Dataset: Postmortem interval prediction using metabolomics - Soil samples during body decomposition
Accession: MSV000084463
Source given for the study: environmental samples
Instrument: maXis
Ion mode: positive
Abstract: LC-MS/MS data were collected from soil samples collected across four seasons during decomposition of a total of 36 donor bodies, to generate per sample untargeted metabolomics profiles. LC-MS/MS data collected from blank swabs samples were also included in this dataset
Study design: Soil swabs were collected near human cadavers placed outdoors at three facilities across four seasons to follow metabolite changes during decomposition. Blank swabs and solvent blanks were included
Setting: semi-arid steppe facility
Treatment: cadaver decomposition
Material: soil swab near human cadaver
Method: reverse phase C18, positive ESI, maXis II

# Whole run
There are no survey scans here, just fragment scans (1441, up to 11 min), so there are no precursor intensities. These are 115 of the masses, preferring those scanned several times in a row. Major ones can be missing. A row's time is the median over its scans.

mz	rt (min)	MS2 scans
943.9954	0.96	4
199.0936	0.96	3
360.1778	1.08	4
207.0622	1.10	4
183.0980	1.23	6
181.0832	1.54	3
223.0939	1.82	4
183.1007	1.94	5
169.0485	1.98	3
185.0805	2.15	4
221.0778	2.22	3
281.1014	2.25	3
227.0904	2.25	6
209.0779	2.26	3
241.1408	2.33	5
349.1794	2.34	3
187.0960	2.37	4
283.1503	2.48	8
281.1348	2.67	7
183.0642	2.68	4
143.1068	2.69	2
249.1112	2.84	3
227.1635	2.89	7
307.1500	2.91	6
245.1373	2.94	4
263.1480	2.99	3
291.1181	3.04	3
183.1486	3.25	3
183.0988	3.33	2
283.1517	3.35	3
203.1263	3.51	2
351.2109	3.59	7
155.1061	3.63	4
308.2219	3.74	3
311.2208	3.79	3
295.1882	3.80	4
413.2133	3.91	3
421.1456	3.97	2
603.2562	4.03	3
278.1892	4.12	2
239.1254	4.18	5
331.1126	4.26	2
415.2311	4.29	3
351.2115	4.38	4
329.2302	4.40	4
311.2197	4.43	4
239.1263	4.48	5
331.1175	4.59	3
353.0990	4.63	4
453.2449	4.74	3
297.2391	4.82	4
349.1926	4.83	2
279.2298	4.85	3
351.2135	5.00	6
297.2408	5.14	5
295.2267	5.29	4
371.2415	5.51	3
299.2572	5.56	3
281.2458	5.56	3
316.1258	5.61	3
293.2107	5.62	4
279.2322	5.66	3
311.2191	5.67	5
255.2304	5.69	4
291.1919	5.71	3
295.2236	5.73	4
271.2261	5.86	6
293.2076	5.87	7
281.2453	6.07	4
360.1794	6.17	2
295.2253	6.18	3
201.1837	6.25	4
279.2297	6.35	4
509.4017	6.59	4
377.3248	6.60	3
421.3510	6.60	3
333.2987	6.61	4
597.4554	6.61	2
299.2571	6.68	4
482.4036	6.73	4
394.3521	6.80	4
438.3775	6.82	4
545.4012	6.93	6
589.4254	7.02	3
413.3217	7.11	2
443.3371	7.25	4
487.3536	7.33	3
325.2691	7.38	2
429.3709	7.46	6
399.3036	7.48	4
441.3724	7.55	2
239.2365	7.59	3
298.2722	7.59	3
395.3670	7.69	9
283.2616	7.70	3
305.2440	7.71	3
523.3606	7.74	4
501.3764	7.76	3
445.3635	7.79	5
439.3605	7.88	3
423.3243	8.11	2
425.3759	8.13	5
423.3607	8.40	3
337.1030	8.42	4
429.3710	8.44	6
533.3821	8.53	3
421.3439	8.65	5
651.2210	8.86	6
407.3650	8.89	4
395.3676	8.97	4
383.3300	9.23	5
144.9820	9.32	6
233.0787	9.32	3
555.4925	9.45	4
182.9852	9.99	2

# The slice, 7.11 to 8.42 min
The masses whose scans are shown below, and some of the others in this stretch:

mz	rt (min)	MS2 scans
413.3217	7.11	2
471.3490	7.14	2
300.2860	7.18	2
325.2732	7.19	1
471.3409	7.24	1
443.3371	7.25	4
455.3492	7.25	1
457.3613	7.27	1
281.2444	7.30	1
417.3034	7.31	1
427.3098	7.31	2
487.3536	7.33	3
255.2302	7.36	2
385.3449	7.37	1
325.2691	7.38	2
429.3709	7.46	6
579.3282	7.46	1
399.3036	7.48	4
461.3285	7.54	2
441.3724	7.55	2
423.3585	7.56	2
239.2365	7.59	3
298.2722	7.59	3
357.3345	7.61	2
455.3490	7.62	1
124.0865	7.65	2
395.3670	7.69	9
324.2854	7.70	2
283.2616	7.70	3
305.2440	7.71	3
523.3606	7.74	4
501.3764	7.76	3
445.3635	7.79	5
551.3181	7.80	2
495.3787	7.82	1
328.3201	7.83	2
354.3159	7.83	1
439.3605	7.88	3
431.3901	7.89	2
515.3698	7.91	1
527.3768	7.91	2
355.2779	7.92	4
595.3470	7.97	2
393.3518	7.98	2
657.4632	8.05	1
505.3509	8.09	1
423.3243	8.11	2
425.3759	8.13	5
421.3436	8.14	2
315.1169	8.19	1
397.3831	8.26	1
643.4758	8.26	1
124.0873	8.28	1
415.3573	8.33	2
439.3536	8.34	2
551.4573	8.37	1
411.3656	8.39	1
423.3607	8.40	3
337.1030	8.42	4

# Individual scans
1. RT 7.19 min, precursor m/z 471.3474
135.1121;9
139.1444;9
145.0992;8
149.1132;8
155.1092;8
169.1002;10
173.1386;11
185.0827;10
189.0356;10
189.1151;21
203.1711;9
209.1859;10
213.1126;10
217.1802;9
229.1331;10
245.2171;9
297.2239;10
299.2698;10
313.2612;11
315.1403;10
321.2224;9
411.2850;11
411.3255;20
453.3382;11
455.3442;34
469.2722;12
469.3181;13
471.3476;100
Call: Ion formula probably C30H47O4+. A better scan would help confirm this.

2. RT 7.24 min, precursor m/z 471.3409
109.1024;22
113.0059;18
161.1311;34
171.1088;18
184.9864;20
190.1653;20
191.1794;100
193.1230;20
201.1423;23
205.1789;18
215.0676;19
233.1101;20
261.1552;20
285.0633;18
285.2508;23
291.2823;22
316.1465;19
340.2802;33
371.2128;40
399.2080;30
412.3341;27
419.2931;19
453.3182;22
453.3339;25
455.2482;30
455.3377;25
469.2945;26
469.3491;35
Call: Neutral losses: H2O to 453.3339, C6H12O6 to 291.2823. Low-mass fragments fit 109.1024 C8H13+.

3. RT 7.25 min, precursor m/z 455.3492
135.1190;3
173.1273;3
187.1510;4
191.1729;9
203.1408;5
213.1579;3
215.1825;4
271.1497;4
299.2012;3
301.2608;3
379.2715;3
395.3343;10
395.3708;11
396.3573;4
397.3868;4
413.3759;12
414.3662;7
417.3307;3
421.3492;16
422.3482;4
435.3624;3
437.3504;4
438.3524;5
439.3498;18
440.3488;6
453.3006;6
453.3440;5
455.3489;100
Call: Ion formula probably C30H47O3+. A better scan would help confirm this.

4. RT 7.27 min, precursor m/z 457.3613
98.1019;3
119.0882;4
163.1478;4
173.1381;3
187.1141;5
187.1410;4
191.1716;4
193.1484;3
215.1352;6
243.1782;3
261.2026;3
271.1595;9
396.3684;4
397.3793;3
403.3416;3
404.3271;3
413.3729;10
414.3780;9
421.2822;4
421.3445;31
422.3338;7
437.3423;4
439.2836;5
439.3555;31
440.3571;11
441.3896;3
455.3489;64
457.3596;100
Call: Neutral losses: H2O to 439.3555, 2 H2O to 421.3445, CO2 to 413.3729. Tentative formulas, best first: C25H49N2O5+ 0.19.

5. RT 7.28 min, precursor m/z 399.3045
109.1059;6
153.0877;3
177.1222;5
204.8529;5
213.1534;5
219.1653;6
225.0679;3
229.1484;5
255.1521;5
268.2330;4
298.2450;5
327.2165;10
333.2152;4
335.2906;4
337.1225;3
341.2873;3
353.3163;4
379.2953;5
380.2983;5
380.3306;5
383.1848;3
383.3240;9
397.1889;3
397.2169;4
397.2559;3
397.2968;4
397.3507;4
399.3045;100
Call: Neutral losses: CH2O2 + H2O to 335.2906.

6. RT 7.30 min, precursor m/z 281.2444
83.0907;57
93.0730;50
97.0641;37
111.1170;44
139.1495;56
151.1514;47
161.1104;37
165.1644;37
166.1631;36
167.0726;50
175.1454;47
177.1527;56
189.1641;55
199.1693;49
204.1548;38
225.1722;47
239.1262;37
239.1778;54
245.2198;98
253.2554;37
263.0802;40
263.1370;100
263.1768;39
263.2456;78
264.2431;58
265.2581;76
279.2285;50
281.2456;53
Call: Ion formula probably C18H33O2+. A better scan would help confirm this. Much of the strong signal is not assigned to this ion.

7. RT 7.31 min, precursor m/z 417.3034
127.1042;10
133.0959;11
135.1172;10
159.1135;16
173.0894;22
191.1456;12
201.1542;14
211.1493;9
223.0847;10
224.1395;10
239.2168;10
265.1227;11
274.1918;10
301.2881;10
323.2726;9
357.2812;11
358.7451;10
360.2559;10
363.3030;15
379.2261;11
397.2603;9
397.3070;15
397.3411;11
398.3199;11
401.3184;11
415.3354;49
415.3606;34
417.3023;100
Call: Neutral losses: C2H4O2 to 357.2812.

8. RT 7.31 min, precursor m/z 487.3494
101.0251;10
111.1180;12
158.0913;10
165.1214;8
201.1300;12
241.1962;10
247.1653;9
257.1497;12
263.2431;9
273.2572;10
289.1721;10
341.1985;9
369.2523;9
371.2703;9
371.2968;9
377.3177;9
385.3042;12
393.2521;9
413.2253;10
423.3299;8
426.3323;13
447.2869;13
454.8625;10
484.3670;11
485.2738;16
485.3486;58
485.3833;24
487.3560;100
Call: Low-mass fragments fit 165.1214 C6H17N2O3+, 111.1180 C8H15+.

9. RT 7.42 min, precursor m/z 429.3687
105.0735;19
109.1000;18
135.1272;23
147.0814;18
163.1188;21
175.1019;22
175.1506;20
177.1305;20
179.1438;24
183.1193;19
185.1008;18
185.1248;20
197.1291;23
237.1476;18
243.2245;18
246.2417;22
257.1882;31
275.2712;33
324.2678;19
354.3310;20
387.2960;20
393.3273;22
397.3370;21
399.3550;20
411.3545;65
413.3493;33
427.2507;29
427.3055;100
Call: Ion formula probably C29H49O2+. A better scan would help confirm this. Much of the strong signal is not assigned to this ion.

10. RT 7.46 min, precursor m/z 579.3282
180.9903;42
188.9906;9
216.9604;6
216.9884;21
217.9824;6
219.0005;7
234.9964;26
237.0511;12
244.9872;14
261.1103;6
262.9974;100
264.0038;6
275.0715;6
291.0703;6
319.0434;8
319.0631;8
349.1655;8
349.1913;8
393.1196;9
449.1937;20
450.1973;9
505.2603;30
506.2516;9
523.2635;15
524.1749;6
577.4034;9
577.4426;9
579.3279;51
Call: Likely formula C28H51O10P ([M+H]+, ion C28H52O10P+). A better scan would help confirm this.
Peak formulas, by exact mass: m/z 180.9903 C4H6O6P+ | m/z 216.9884 C7H6O6P+ | m/z 237.0511 C8H14O6P+ | m/z 244.9872 C8H6O7P+ | m/z 349.1655 C12H30O9P+ | m/z 449.1937 C20H34O9P+ | m/z 505.2603 C24H42O9P+ | m/z 523.2635 C24H44O10P+ | m/z 579.3279 precursor
Ranked candidates for C28H51O10P [M+H]+: CCCCOC(=O)CC(C(=O)OCCCC)P(=O)(OCCCC)C(CC(=O)OCCCC)C(=O)OCCCC (in silico), p=0.13 | none of these, p=0.87

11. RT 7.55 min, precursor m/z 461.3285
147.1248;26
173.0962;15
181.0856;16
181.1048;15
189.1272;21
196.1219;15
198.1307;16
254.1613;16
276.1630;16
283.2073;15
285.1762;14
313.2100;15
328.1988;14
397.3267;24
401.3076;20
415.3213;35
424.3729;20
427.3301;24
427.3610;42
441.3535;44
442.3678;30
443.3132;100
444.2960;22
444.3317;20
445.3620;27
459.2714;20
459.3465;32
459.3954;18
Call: Neutral losses: CH2O2 to 415.3213, C2H4O2 to 401.3076. Low-mass fragments fit 147.1248 C5H15N4O+.

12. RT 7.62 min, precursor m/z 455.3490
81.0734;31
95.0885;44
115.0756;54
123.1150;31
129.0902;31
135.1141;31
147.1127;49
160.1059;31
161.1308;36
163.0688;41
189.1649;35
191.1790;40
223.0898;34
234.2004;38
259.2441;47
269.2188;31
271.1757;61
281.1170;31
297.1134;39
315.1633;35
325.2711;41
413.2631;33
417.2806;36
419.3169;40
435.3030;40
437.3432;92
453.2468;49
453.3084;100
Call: Ion formula probably C30H47O3+.

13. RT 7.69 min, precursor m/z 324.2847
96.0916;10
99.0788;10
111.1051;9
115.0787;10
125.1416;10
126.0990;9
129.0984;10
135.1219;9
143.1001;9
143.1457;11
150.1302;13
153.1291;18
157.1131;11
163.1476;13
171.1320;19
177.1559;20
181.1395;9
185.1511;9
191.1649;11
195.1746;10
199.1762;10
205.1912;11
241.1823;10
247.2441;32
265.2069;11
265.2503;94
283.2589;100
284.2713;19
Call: Ion formula probably C20H38NO2+. A better scan would help confirm this.

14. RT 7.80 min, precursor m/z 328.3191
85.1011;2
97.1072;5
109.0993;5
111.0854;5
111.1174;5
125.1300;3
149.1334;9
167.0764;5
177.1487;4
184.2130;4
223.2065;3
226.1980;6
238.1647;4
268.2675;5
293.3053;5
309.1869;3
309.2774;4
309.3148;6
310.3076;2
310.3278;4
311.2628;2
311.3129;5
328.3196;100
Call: Composition C20H42NO2+; not identified further.

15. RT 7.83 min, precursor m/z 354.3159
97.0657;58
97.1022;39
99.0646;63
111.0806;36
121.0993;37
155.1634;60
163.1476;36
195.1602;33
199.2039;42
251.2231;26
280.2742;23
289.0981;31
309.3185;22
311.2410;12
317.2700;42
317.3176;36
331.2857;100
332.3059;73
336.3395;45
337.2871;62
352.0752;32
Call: Low-mass fragments fit 99.0646 C3H7N4+, 97.1022 C7H13+.

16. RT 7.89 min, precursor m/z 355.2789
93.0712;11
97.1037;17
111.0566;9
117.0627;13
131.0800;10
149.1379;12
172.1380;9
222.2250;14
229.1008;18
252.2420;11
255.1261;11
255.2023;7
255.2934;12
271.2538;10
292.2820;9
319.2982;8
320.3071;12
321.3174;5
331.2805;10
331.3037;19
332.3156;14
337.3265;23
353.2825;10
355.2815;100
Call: Ion formula probably C21H39O4+. A better scan would help confirm this.

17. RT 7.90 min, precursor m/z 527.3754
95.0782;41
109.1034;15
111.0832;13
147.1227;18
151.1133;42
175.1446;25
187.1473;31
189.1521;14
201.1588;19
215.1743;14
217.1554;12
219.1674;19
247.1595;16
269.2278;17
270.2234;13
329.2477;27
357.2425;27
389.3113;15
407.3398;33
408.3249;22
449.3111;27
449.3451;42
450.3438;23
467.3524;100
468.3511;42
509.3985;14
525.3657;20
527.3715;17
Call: Ion formula probably C33H51O5+. A better scan would help confirm this. Much of the strong signal is not assigned to this ion.

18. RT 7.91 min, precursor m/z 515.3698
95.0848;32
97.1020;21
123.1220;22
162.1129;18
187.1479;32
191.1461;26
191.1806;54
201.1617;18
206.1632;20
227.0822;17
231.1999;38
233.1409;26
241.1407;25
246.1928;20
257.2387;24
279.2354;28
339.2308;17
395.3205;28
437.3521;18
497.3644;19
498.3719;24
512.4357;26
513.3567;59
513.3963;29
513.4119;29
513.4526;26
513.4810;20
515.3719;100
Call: Neutral losses: H2O to 497.3644. Low-mass fragments fit 97.1020 C7H13+.

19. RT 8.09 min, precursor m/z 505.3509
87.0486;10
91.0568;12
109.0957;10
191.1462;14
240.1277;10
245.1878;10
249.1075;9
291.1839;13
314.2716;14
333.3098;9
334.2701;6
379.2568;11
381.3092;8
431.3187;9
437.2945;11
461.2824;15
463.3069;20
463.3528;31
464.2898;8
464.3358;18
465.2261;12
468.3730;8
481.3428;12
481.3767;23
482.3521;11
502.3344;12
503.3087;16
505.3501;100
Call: Neutral losses: C3H6 to 463.3069.

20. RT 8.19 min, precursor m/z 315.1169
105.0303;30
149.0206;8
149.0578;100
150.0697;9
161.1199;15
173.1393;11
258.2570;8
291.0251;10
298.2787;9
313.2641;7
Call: Likely formula C16H20O5 ([M+Na]+, ion C16H20NaO5+). A better scan would help confirm this.
Peak formulas, by exact mass: m/z 105.0303 C5H6NaO+ | m/z 149.0206 C6H6NaO3+
Ranked candidates for C16H20O5 [M+Na]+: 2-[2-(2-prop-2-ynoxyethoxy)ethoxy]ethyl benzoate, C#CCOCCOCCOCCOC(=O)c1ccccc1, p=0.33 | none of these, p=0.67

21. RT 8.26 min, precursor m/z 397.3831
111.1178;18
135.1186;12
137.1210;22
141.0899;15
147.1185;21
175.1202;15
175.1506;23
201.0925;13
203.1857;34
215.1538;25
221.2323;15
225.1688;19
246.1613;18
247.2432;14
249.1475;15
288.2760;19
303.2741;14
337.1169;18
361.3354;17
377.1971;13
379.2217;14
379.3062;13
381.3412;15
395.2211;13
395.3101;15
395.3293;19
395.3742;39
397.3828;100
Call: Low-mass fragments fit 135.1186 C10H15+, 111.1178 C8H15+.

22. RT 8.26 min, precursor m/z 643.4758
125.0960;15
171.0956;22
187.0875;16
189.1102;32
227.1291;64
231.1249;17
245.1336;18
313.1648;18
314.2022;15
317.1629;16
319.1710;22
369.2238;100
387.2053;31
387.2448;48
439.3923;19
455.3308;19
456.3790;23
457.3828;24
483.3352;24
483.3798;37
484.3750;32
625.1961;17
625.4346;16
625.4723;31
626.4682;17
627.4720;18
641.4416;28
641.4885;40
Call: Neutral losses: H2O to 625.4723.

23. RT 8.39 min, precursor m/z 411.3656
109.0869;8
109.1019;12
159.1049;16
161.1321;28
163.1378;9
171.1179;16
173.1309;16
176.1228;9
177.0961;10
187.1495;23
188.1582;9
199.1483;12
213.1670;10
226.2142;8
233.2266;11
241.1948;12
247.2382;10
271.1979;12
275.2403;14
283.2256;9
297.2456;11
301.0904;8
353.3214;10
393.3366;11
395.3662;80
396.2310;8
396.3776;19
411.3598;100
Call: Low-mass fragments fit 109.1019 C8H13+. Tentative formulas, best first: C29H47O+ 0.12.

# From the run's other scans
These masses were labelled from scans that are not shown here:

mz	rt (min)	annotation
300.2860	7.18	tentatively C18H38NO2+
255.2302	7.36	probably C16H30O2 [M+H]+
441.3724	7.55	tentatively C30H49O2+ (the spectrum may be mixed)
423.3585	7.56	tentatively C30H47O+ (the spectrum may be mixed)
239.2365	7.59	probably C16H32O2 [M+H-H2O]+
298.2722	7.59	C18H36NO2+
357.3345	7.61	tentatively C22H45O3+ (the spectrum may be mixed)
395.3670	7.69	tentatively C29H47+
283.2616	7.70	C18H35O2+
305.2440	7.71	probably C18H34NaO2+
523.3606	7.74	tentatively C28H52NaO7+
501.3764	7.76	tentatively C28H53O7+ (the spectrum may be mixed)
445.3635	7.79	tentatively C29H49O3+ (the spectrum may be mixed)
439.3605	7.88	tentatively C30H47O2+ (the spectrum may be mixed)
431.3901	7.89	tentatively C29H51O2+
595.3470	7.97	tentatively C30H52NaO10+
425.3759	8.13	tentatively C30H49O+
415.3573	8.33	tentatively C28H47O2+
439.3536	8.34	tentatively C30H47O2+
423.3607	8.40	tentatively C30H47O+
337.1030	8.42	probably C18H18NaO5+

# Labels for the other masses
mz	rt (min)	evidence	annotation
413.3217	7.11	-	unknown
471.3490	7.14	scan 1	tentatively C30H47O4+
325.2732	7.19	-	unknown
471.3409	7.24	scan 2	unknown
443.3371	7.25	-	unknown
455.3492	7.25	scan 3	tentatively C30H47O3+
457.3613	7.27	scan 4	unknown
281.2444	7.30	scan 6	tentatively C18H33O2+ (the spectrum may be mixed)
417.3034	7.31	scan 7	unknown
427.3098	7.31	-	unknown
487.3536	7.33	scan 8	unknown
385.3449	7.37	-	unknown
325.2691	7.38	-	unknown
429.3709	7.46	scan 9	tentatively C29H49O2+ (the spectrum may be mixed)
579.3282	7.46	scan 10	probably C28H51O10P [M+H]+
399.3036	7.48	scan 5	unknown
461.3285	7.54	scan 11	unknown
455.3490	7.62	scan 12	tentatively C30H47O3+
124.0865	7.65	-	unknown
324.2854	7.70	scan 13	tentatively C20H38NO2+
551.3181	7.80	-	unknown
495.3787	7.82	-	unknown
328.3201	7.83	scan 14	probably C20H42NO2+
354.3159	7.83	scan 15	unknown
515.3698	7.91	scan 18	unknown
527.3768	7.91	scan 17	tentatively C33H51O5+ (the spectrum may be mixed)
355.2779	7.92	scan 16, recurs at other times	tentatively C21H39O4+ (perhaps background, or a peak's tail)
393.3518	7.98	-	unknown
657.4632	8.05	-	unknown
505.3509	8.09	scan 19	unknown
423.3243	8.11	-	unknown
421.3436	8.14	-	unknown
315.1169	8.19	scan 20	probably C16H20O5 [M+Na]+
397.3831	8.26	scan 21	unknown
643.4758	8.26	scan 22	unknown
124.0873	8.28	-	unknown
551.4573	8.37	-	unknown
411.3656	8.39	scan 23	unknown